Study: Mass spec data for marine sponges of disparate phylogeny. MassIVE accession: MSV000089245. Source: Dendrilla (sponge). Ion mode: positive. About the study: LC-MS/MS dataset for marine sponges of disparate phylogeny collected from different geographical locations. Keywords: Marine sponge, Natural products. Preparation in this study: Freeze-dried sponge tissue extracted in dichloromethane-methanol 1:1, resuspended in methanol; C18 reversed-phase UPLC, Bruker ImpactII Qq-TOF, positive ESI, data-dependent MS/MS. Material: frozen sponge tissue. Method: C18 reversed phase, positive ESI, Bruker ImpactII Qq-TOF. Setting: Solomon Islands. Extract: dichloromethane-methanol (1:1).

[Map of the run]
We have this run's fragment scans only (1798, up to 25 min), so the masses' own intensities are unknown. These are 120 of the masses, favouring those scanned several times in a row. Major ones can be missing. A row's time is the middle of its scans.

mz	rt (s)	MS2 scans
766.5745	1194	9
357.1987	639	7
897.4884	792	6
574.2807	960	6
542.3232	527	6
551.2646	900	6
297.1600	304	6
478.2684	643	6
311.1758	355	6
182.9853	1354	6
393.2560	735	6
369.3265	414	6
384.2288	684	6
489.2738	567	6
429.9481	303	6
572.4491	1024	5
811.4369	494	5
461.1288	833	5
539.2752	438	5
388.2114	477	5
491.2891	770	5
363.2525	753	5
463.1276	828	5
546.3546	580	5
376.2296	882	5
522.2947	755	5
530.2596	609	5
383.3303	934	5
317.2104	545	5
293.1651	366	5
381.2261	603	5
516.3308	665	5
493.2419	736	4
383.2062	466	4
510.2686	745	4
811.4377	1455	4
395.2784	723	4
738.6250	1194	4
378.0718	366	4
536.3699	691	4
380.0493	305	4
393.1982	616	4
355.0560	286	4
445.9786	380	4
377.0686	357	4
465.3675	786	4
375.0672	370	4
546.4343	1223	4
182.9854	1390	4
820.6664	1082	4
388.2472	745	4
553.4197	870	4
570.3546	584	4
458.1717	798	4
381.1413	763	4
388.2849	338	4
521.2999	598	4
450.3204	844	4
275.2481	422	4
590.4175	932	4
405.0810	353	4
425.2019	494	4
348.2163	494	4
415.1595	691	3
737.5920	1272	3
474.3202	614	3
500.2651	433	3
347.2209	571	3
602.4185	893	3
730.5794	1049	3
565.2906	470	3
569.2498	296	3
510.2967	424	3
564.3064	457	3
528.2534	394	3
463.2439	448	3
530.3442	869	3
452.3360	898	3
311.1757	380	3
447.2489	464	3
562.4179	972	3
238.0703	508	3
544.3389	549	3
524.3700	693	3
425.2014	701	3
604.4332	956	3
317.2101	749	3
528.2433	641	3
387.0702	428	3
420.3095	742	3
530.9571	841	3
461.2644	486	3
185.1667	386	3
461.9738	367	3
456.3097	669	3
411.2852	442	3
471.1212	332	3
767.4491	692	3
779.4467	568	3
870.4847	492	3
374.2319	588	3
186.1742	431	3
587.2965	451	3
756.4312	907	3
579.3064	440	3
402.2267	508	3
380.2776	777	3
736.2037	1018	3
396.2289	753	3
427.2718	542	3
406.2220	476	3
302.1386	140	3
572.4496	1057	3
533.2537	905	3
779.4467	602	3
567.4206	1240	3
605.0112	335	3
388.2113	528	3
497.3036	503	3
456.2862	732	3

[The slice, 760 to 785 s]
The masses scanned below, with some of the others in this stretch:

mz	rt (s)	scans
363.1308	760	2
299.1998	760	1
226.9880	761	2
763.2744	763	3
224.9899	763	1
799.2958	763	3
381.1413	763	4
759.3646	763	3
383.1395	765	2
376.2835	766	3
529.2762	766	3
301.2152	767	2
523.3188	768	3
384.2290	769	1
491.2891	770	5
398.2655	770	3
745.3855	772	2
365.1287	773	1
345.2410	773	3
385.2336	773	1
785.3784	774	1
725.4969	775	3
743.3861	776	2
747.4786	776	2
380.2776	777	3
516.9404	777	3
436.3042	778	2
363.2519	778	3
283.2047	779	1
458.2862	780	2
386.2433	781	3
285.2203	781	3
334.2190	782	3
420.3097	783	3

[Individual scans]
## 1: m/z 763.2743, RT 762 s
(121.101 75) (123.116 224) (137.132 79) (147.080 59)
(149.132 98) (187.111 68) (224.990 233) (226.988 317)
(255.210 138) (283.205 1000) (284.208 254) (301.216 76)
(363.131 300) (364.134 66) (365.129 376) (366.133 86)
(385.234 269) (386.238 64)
Low-mass fragments fit 149.132 C11H17+, 137.132 C10H17+, 123.116 C9H15+, 121.101 C9H13+. Formula: undetermined. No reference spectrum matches.

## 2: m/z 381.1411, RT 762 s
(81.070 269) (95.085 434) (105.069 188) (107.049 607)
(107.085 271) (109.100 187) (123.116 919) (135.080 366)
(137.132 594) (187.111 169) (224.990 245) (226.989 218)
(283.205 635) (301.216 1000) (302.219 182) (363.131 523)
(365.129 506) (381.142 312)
C20H30BrO2+; most likely C20H29BrO2 as [M+H]+. No structure assigned.
Peak assignments:
381.142 = C20H30BrO2+ (precursor)
363.131 = C20H28BrO+ loss of H2O
301.216 = C20H29O2+ loss of HBr
283.205 = C20H27O+
224.990 = C10H10BrO+
187.111 = C13H15O+
137.132 = C10H17+
135.080 = C9H11O+
123.116 = C9H15+
109.100 = C8H13+
107.085 = C8H11+
107.049 = C7H7O+
105.069 = C8H9+
95.085 = C7H11+
81.070 = C6H9+

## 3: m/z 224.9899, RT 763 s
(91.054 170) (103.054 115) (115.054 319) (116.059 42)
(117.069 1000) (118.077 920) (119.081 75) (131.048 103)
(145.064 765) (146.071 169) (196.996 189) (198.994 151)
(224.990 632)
C10H10BrO+; most likely C10H9BrO as [M+H]+. No structure assigned.
Peak assignments:
224.990 = C10H10BrO+ (precursor)
196.996 = C9H10Br+ loss of CO
145.064 = C10H9O+ loss of HBr
131.048 = C9H7O+ loss of CH3Br
118.077 = C9H10+•
117.069 = C9H9+
115.054 = C9H7+
103.054 = C8H7+
91.054 = C7H7+

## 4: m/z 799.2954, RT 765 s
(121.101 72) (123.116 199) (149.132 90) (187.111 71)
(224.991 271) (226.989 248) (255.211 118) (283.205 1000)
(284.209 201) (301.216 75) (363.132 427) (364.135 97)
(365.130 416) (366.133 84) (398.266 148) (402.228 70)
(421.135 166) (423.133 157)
Low-mass fragments fit 149.132 C11H17+, 123.116 C9H15+, 121.101 C9H13+. Formula: undetermined. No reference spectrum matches.

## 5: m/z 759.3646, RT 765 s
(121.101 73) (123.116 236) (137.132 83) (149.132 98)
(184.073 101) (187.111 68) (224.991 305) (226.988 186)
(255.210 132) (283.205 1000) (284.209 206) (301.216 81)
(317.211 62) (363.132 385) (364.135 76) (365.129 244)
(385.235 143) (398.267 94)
Low-mass fragments fit 149.132 C11H17+, 137.132 C10H17+, 123.116 C9H15+, 121.101 C9H13+. Formula: undetermined. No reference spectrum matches.

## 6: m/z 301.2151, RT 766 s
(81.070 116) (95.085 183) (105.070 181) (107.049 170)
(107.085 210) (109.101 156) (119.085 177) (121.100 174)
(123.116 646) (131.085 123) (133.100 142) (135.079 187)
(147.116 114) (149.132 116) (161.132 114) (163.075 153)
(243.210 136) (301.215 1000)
Composition C20H29O2+; not identified further.
Peak assignments:
301.215 = C20H29O2+ (precursor)
243.210 = C18H27+ loss of C2H2O2
163.075 = C10H11O2+
161.132 = C12H17+
149.132 = C11H17+
147.116 = C11H15+
135.079 = C9H11O+
133.100 = C10H13+
131.085 = C10H11+
123.116 = C9H15+
121.100 = C9H13+
119.085 = C9H11+
109.101 = C8H13+
107.085 = C8H11+
107.049 = C7H7O+
105.070 = C8H9+
95.085 = C7H11+
81.070 = C6H9+

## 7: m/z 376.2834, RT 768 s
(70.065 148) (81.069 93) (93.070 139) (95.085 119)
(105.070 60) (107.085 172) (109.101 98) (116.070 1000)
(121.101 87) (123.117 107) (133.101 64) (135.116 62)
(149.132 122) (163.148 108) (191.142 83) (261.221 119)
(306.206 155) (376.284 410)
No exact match. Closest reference: FA 18:3 amide of leucine ([M+H]+ 392.3159), shifted by -16.0313 (-CH4). 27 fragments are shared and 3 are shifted. Ion C23H38NO3+, neutral C23H37NO3. The scaffold is a hypothesis.
Peak assignments:
376.284 = C23H38NO3+ (precursor)
261.221 = C18H29O+
163.148 = C12H19+
149.132 = C11H17+
135.116 = C10H15+
133.101 = C10H13+
121.101 = C9H13+
116.070 = C5H10NO2+
109.101 = C8H13+
107.085 = C8H11+
105.070 = C8H9+
95.085 = C7H11+
93.070 = C7H9+
81.069 = C6H9+
70.065 = C4H8N+

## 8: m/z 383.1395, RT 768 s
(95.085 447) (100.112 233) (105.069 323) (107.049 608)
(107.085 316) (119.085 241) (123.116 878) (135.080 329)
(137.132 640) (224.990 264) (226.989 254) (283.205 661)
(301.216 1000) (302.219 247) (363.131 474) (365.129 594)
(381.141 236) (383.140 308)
Mass differences fit H2O to 365.129. Low-mass fragments fit 137.132 C10H17+, 123.116 C9H15+, 119.085 C9H11+, 107.085 C8H11+, 105.069 C8H9+, 100.112 C6H14N+, 95.085 C7H11+. Formula: undetermined. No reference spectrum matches.

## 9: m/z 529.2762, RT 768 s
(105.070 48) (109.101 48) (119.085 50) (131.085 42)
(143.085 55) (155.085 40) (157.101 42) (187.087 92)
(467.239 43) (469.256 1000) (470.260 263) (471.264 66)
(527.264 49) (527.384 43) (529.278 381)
C28H42NaO8+; most likely C28H42O8 as [M+Na]+. No structure assigned.
Peak assignments:
529.278 = C28H42NaO8+ (precursor)
467.239 = C26H36NaO6+ loss of C2H6O2
157.101 = C12H13+
155.085 = C12H11+
143.085 = C11H11+
131.085 = C10H11+
119.085 = C9H11+
109.101 = C8H13+
105.070 = C8H9+

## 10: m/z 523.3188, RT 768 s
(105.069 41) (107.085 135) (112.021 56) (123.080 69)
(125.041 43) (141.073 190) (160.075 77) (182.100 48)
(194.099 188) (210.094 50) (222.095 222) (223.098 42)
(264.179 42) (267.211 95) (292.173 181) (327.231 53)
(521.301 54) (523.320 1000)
Low-mass fragments fit 107.085 C8H11+, 105.069 C8H9+. Ranked ion formulas (unconfirmed): C28H47N2O5S+ 0.44. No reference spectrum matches.

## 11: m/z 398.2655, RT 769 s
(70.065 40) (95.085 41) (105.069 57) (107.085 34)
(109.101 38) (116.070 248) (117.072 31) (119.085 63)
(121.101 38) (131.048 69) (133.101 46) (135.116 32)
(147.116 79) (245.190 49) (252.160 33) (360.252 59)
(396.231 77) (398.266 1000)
Appears at about the same time as scan 7, and together they fit one molecule, C23H37NO3, as [M+H]+ there and [M+Na]+ here. That would make the ion C23H37NNaO3+.
Peak assignments:
398.266 = C23H37NNaO3+ (precursor)
360.252 = C22H34NO3+ loss of CH3Na
245.190 = C17H25O+
147.116 = C11H15+
135.116 = C10H15+
133.101 = C10H13+
131.048 = C9H7O+
121.101 = C9H13+
119.085 = C9H11+
116.070 = C5H10NO2+
109.101 = C8H13+
107.085 = C8H11+
105.069 = C8H9+
95.085 = C7H11+
70.065 = C4H8N+

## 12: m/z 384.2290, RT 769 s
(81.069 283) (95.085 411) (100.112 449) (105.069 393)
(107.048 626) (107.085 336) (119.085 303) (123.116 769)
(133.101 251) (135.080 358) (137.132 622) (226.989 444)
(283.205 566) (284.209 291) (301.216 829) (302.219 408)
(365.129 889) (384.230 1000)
Low-mass fragments fit 137.132 C10H17+, 133.101 C10H13+, 123.116 C9H15+, 119.085 C9H11+, 107.085 C8H11+, 105.069 C8H9+, 100.112 C6H14N+, 95.085 C7H11+, 81.069 C6H9+. Formula: undetermined. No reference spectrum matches.

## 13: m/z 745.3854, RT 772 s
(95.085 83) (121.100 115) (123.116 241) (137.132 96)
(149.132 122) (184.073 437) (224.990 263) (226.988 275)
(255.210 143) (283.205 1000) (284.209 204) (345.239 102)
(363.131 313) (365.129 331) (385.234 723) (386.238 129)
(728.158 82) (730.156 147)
Low-mass fragments fit 149.132 C11H17+, 137.132 C10H17+, 123.116 C9H15+, 121.100 C9H13+, 95.085 C7H11+. Formula: undetermined. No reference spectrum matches.

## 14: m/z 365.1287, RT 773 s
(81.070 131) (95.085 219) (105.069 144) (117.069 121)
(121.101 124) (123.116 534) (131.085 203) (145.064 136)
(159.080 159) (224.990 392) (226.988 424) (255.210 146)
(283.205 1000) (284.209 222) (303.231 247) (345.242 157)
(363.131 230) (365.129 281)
Low-mass fragments fit 131.085 C10H11+, 123.116 C9H15+, 121.101 C9H13+, 117.069 C9H9+, 105.069 C8H9+, 95.085 C7H11+, 81.070 C6H9+. Formula: undetermined. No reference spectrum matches.

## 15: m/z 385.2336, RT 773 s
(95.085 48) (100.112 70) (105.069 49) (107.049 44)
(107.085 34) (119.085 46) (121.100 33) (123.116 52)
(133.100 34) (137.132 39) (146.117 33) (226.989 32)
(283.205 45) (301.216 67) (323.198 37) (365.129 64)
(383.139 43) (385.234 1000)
C22H34NaO4+; most likely C22H34O4 as [M+Na]+. No structure assigned.
Peak assignments:
385.234 = C22H34NaO4+ (precursor)
301.216 = C20H29O2+ loss of C2H5NaO2
283.205 = C20H27O+
137.132 = C10H17+
133.100 = C10H13+
123.116 = C9H15+
121.100 = C9H13+
119.085 = C9H11+
107.085 = C8H11+
107.049 = C7H7O+
105.069 = C8H9+
95.085 = C7H11+

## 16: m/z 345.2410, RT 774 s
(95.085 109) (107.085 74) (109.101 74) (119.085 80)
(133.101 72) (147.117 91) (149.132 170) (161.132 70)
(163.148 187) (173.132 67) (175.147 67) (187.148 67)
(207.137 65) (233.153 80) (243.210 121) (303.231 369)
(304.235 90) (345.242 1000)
Composition C22H33O3+; not identified further. Likely class: Prenol lipids.
Peak assignments:
345.242 = C22H33O3+ (precursor)
303.231 = C20H31O2+ loss of C2H2O
243.210 = C18H27+
233.153 = C15H21O2+
207.137 = C13H19O2+
187.148 = C14H19+
175.147 = C13H19+
173.132 = C13H17+
163.148 = C12H19+
161.132 = C12H17+
149.132 = C11H17+
147.117 = C11H15+
133.101 = C10H13+
119.085 = C9H11+
109.101 = C8H13+
107.085 = C8H11+
95.085 = C7H11+

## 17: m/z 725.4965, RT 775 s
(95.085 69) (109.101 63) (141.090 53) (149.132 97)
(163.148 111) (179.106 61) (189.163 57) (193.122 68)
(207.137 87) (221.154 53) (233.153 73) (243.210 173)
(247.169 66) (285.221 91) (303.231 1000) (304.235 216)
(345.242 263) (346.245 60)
Composition C44H69O8+; not identified further.
Peak assignments:
345.242 = C22H33O3+
303.231 = C20H31O2+
285.221 = C20H29O+
247.169 = C16H23O2+
243.210 = C18H27+
233.153 = C15H21O2+
221.154 = C14H21O2+
207.137 = C13H19O2+
193.122 = C12H17O2+
189.163 = C14H21+
179.106 = C11H15O2+
163.148 = C12H19+
149.132 = C11H17+
141.090 = C8H13O2+
109.101 = C8H13+
95.085 = C7H11+

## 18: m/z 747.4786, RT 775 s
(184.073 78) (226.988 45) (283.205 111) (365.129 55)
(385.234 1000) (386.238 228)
Appears at about the same time as scan 15, and together they fit one molecule, C22H34O4, as [M+Na]+ there and [2M+Na]+ here. So this ion is probably C44H68NaO8+.
Peak assignments:
283.205 = C20H27O+

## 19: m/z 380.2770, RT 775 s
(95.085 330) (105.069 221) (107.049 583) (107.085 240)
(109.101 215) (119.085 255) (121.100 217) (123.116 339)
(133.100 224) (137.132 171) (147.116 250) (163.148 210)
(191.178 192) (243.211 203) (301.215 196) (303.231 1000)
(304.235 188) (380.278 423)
Elutes with scan 15, and the two masses fit one molecule, C22H34O4, as [M+Na]+ there and [M+NH4]+ here. The ion is then C22H38NO4+.
Peak assignments:
380.278 = C22H38NO4+ (precursor)
303.231 = C20H31O2+ loss of C2H7NO2
301.215 = C20H29O2+
243.211 = C18H27+
191.178 = C14H23+
163.148 = C12H19+
147.116 = C11H15+
137.132 = C10H17+
133.100 = C10H13+
123.116 = C9H15+
121.100 = C9H13+
119.085 = C9H11+
109.101 = C8H13+
107.085 = C8H11+
107.049 = C7H7O+
105.069 = C8H9+
95.085 = C7H11+

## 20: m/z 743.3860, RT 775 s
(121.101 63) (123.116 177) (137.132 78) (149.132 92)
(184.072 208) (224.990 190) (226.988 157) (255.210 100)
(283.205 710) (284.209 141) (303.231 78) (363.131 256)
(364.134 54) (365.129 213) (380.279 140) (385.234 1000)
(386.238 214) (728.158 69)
Low-mass fragments fit 149.132 C11H17+, 137.132 C10H17+, 123.116 C9H15+, 121.101 C9H13+. Formula: undetermined. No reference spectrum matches.

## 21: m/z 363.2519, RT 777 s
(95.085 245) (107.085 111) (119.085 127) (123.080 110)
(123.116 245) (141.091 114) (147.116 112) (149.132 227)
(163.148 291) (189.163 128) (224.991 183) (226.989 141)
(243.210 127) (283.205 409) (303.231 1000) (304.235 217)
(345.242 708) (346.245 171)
Comes out with scan 15, and together they fit one molecule, C22H34O4, as [M+Na]+ there and [M+H]+ here. So this ion is probably C22H35O4+.
Peak assignments:
345.242 = C22H33O3+ loss of H2O
303.231 = C20H31O2+ loss of C2H4O2
283.205 = C20H27O+
243.210 = C18H27+
189.163 = C14H21+
163.148 = C12H19+
149.132 = C11H17+
147.116 = C11H15+
141.091 = C8H13O2+
123.116 = C9H15+
123.080 = C8H11O+
119.085 = C9H11+
107.085 = C8H11+
95.085 = C7H11+

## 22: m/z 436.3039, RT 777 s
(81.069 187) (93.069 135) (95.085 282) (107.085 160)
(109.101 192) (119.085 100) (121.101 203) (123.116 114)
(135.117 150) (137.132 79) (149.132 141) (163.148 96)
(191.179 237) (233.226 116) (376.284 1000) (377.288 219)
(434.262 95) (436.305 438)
Tentative composition C25H42NO5+.
Peak assignments:
436.305 = C25H42NO5+ (precursor)
376.284 = C23H38NO3+ loss of C2H4O2
233.226 = C17H29+
191.179 = C14H23+
163.148 = C12H19+
149.132 = C11H17+
137.132 = C10H17+
135.117 = C10H15+
123.116 = C9H15+
121.101 = C9H13+
119.085 = C9H11+
109.101 = C8H13+
107.085 = C8H11+
95.085 = C7H11+
93.069 = C7H9+
81.069 = C6H9+

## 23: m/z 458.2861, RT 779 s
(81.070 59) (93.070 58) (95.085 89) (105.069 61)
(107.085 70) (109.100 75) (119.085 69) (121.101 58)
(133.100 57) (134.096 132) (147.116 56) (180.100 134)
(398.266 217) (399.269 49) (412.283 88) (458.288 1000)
Tentative composition C25H41NNaO5+.
Peak assignments:
458.288 = C25H41NNaO5+ (precursor)
398.266 = C23H37NNaO3+ loss of C2H4O2
147.116 = C11H15+
134.096 = C9H12N+
133.100 = C10H13+
121.101 = C9H13+
119.085 = C9H11+
109.100 = C8H13+
107.085 = C8H11+
105.069 = C8H9+
95.085 = C7H11+
93.070 = C7H9+
81.070 = C6H9+

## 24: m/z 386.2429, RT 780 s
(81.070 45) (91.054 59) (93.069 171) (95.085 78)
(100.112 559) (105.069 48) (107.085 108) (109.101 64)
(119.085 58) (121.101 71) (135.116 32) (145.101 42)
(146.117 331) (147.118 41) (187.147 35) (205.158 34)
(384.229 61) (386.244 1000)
Low-mass fragments fit 145.101 C11H13+, 135.116 C10H15+, 121.101 C9H13+, 119.085 C9H11+, 109.101 C8H13+, 107.085 C8H11+, 105.069 C8H9+, 100.112 C6H14N+, 95.085 C7H11+, 93.069 C7H9+, 91.054 C7H7+, 81.070 C6H9+. Ranked ion formulas (unconfirmed): C22H32N3O3+ 0.45. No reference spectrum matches.

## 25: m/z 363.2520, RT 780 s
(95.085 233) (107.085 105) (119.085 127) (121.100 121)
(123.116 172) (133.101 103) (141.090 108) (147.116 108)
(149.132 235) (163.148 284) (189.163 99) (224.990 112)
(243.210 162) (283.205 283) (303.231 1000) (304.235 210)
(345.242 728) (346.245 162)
Elutes with scan 15, and the two masses fit one molecule, C22H34O4, as [M+Na]+ there and [M+H]+ here. So this ion is probably C22H35O4+.
Peak assignments:
345.242 = C22H33O3+ loss of H2O
303.231 = C20H31O2+ loss of C2H4O2
283.205 = C20H27O+
243.210 = C18H27+
189.163 = C14H21+
163.148 = C12H19+
149.132 = C11H17+
147.116 = C11H15+
141.090 = C8H13O2+
133.101 = C10H13+
123.116 = C9H15+
121.100 = C9H13+
119.085 = C9H11+
107.085 = C8H11+
95.085 = C7H11+

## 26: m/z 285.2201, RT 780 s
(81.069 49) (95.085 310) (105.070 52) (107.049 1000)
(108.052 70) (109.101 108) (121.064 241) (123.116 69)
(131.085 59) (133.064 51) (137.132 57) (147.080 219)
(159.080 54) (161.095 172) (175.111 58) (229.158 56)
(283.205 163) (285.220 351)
Composition C20H29O+; not identified further.
Peak assignments:
285.220 = C20H29O+ (precursor)
229.158 = C16H21O+ loss of C4H8
175.111 = C12H15O+
161.095 = C11H13O+
159.080 = C11H11O+
147.080 = C10H11O+
137.132 = C10H17+
133.064 = C9H9O+
131.085 = C10H11+
123.116 = C9H15+
121.064 = C8H9O+
109.101 = C8H13+
107.049 = C7H7O+
105.070 = C8H9+
95.085 = C7H11+
81.069 = C6H9+

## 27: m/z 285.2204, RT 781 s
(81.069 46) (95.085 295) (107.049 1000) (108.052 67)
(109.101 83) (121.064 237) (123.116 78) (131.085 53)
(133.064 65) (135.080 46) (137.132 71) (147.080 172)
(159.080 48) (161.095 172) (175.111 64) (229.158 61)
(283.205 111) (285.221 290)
Composition C20H29O+; not identified further.
Peak assignments:
285.221 = C20H29O+ (precursor)
229.158 = C16H21O+ loss of C4H8
175.111 = C12H15O+
161.095 = C11H13O+
159.080 = C11H11O+
147.080 = C10H11O+
137.132 = C10H17+
135.080 = C9H11O+
133.064 = C9H9O+
131.085 = C10H11+
123.116 = C9H15+
121.064 = C8H9O+
109.101 = C8H13+
107.049 = C7H7O+
95.085 = C7H11+
81.069 = C6H9+

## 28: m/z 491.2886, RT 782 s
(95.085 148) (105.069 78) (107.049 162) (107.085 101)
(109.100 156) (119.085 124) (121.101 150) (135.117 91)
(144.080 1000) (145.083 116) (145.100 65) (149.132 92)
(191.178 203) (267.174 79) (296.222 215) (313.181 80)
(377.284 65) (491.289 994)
Tentative composition C30H39N2O4+.
Peak assignments:
491.289 = C30H39N2O4+ (precursor)
377.284 = C27H37O+
296.222 = C17H30NO3+
267.174 = C19H23O+
191.178 = C14H23+
149.132 = C11H17+
145.100 = C11H13+
144.080 = C10H10N+
135.117 = C10H15+
121.101 = C9H13+
119.085 = C9H11+
109.100 = C8H13+
107.085 = C8H11+
107.049 = C7H7O+
105.069 = C8H9+
95.085 = C7H11+

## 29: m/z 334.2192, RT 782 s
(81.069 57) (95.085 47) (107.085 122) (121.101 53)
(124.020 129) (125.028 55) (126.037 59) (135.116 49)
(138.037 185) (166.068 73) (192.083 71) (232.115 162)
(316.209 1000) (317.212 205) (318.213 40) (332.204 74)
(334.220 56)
Tentative composition C20H32NOS+.
Peak assignments:
334.220 = C20H32NOS+ (precursor)
316.209 = C20H30NS+ loss of H2O
232.115 = C14H18NS+
192.083 = C11H14NS+
166.068 = C9H12NS+
138.037 = C7H8NS+
135.116 = C10H15+
126.037 = C6H8NS+
124.020 = C6H6NS+
121.101 = C9H13+
107.085 = C8H11+
95.085 = C7H11+
81.069 = C6H9+

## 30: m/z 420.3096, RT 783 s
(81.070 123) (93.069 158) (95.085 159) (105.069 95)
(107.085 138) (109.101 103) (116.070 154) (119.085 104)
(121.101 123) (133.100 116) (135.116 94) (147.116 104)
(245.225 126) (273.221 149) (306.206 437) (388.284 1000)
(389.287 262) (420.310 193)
C25H42NO4+; most likely C25H41NO4 as [M+H]+. No structure assigned.
Peak assignments:
420.310 = C25H42NO4+ (precursor)
388.284 = C24H38NO3+ loss of CH4O
306.206 = C18H28NO3+
273.221 = C19H29O+
245.225 = C18H29+
147.116 = C11H15+
135.116 = C10H15+
133.100 = C10H13+
121.101 = C9H13+
119.085 = C9H11+
116.070 = C5H10NO2+
109.101 = C8H13+
107.085 = C8H11+
105.069 = C8H9+
95.085 = C7H11+
93.069 = C7H9+
81.070 = C6H9+

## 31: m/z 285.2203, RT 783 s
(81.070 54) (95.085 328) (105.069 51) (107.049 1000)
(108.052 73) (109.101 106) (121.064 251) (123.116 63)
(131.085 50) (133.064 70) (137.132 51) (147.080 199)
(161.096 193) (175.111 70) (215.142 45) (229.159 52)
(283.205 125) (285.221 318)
Composition C20H29O+; not identified further.
Peak assignments:
285.221 = C20H29O+ (precursor)
229.159 = C16H21O+ loss of C4H8
215.142 = C15H19O+ loss of C5H10
175.111 = C12H15O+
161.096 = C11H13O+
147.080 = C10H11O+
137.132 = C10H17+
133.064 = C9H9O+
131.085 = C10H11+
123.116 = C9H15+
121.064 = C8H9O+
109.101 = C8H13+
107.049 = C7H7O+
105.069 = C8H9+
95.085 = C7H11+
81.070 = C6H9+

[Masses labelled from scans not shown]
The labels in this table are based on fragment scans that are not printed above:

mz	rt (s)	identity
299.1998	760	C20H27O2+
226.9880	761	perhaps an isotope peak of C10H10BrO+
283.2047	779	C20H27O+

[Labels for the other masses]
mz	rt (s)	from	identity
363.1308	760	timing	probably [M+H-H2O]+ of the molecule that gives 381.1413 (C20H29BrO2)
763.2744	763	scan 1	not assigned
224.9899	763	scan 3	probably C10H9BrO [M+H]+
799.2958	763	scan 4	not assigned
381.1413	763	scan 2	probably C20H29BrO2 [M+H]+
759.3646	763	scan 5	not assigned
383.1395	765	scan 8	not assigned
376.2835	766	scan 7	probably C23H37NO3 [M+H]+
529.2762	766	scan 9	probably C28H42O8 [M+Na]+
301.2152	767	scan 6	C20H29O2+
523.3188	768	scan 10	not assigned
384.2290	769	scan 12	not assigned
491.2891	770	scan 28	tentatively C30H39N2O4+
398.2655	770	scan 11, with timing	probably [M+Na]+ of the molecule that gives 376.2835 (C23H37NO3)
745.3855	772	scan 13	not assigned
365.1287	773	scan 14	not assigned
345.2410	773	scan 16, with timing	probably [M+H-H2O]+ of the molecule that gives 380.2776 (C22H34O4)
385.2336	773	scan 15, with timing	probably [M+Na]+ of the molecule that gives 380.2776 (C22H34O4)
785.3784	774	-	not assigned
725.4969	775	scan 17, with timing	probably [2M+H]+ of the molecule that gives 380.2776 (C22H34O4)
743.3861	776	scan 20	not assigned
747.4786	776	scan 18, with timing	probably [2M+Na]+ of the molecule that gives 380.2776 (C22H34O4)
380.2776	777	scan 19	probably C22H34O4 [M+NH4]+
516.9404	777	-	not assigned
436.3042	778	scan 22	tentatively C25H42NO5+
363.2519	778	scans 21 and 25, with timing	probably [M+H]+ of the molecule that gives 380.2776 (C22H34O4)
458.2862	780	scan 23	tentatively C25H41NNaO5+
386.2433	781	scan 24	not assigned
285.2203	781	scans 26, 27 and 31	C20H29O+
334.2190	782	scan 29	tentatively C20H32NOS+
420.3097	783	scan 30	probably C25H41NO4 [M+H]+

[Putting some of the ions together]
- At 763 s, 2 masses probably come from one molecule, C20H29BrO2: 381.1413 [M+H]+ and 363.1308 [M+H-H2O]+.
- At 766 s, 2 masses probably come from one molecule, C23H37NO3: 376.2835 [M+H]+ and 398.2655 [M+Na]+.
- At 777 s, 6 masses probably come from one molecule, C22H34O4: 380.2776 [M+NH4]+, 363.2519 [M+H]+, 385.2336 [M+Na]+, 345.2410 [M+H-H2O]+, 725.4969 [2M+H]+ and 747.4786 [2M+Na]+.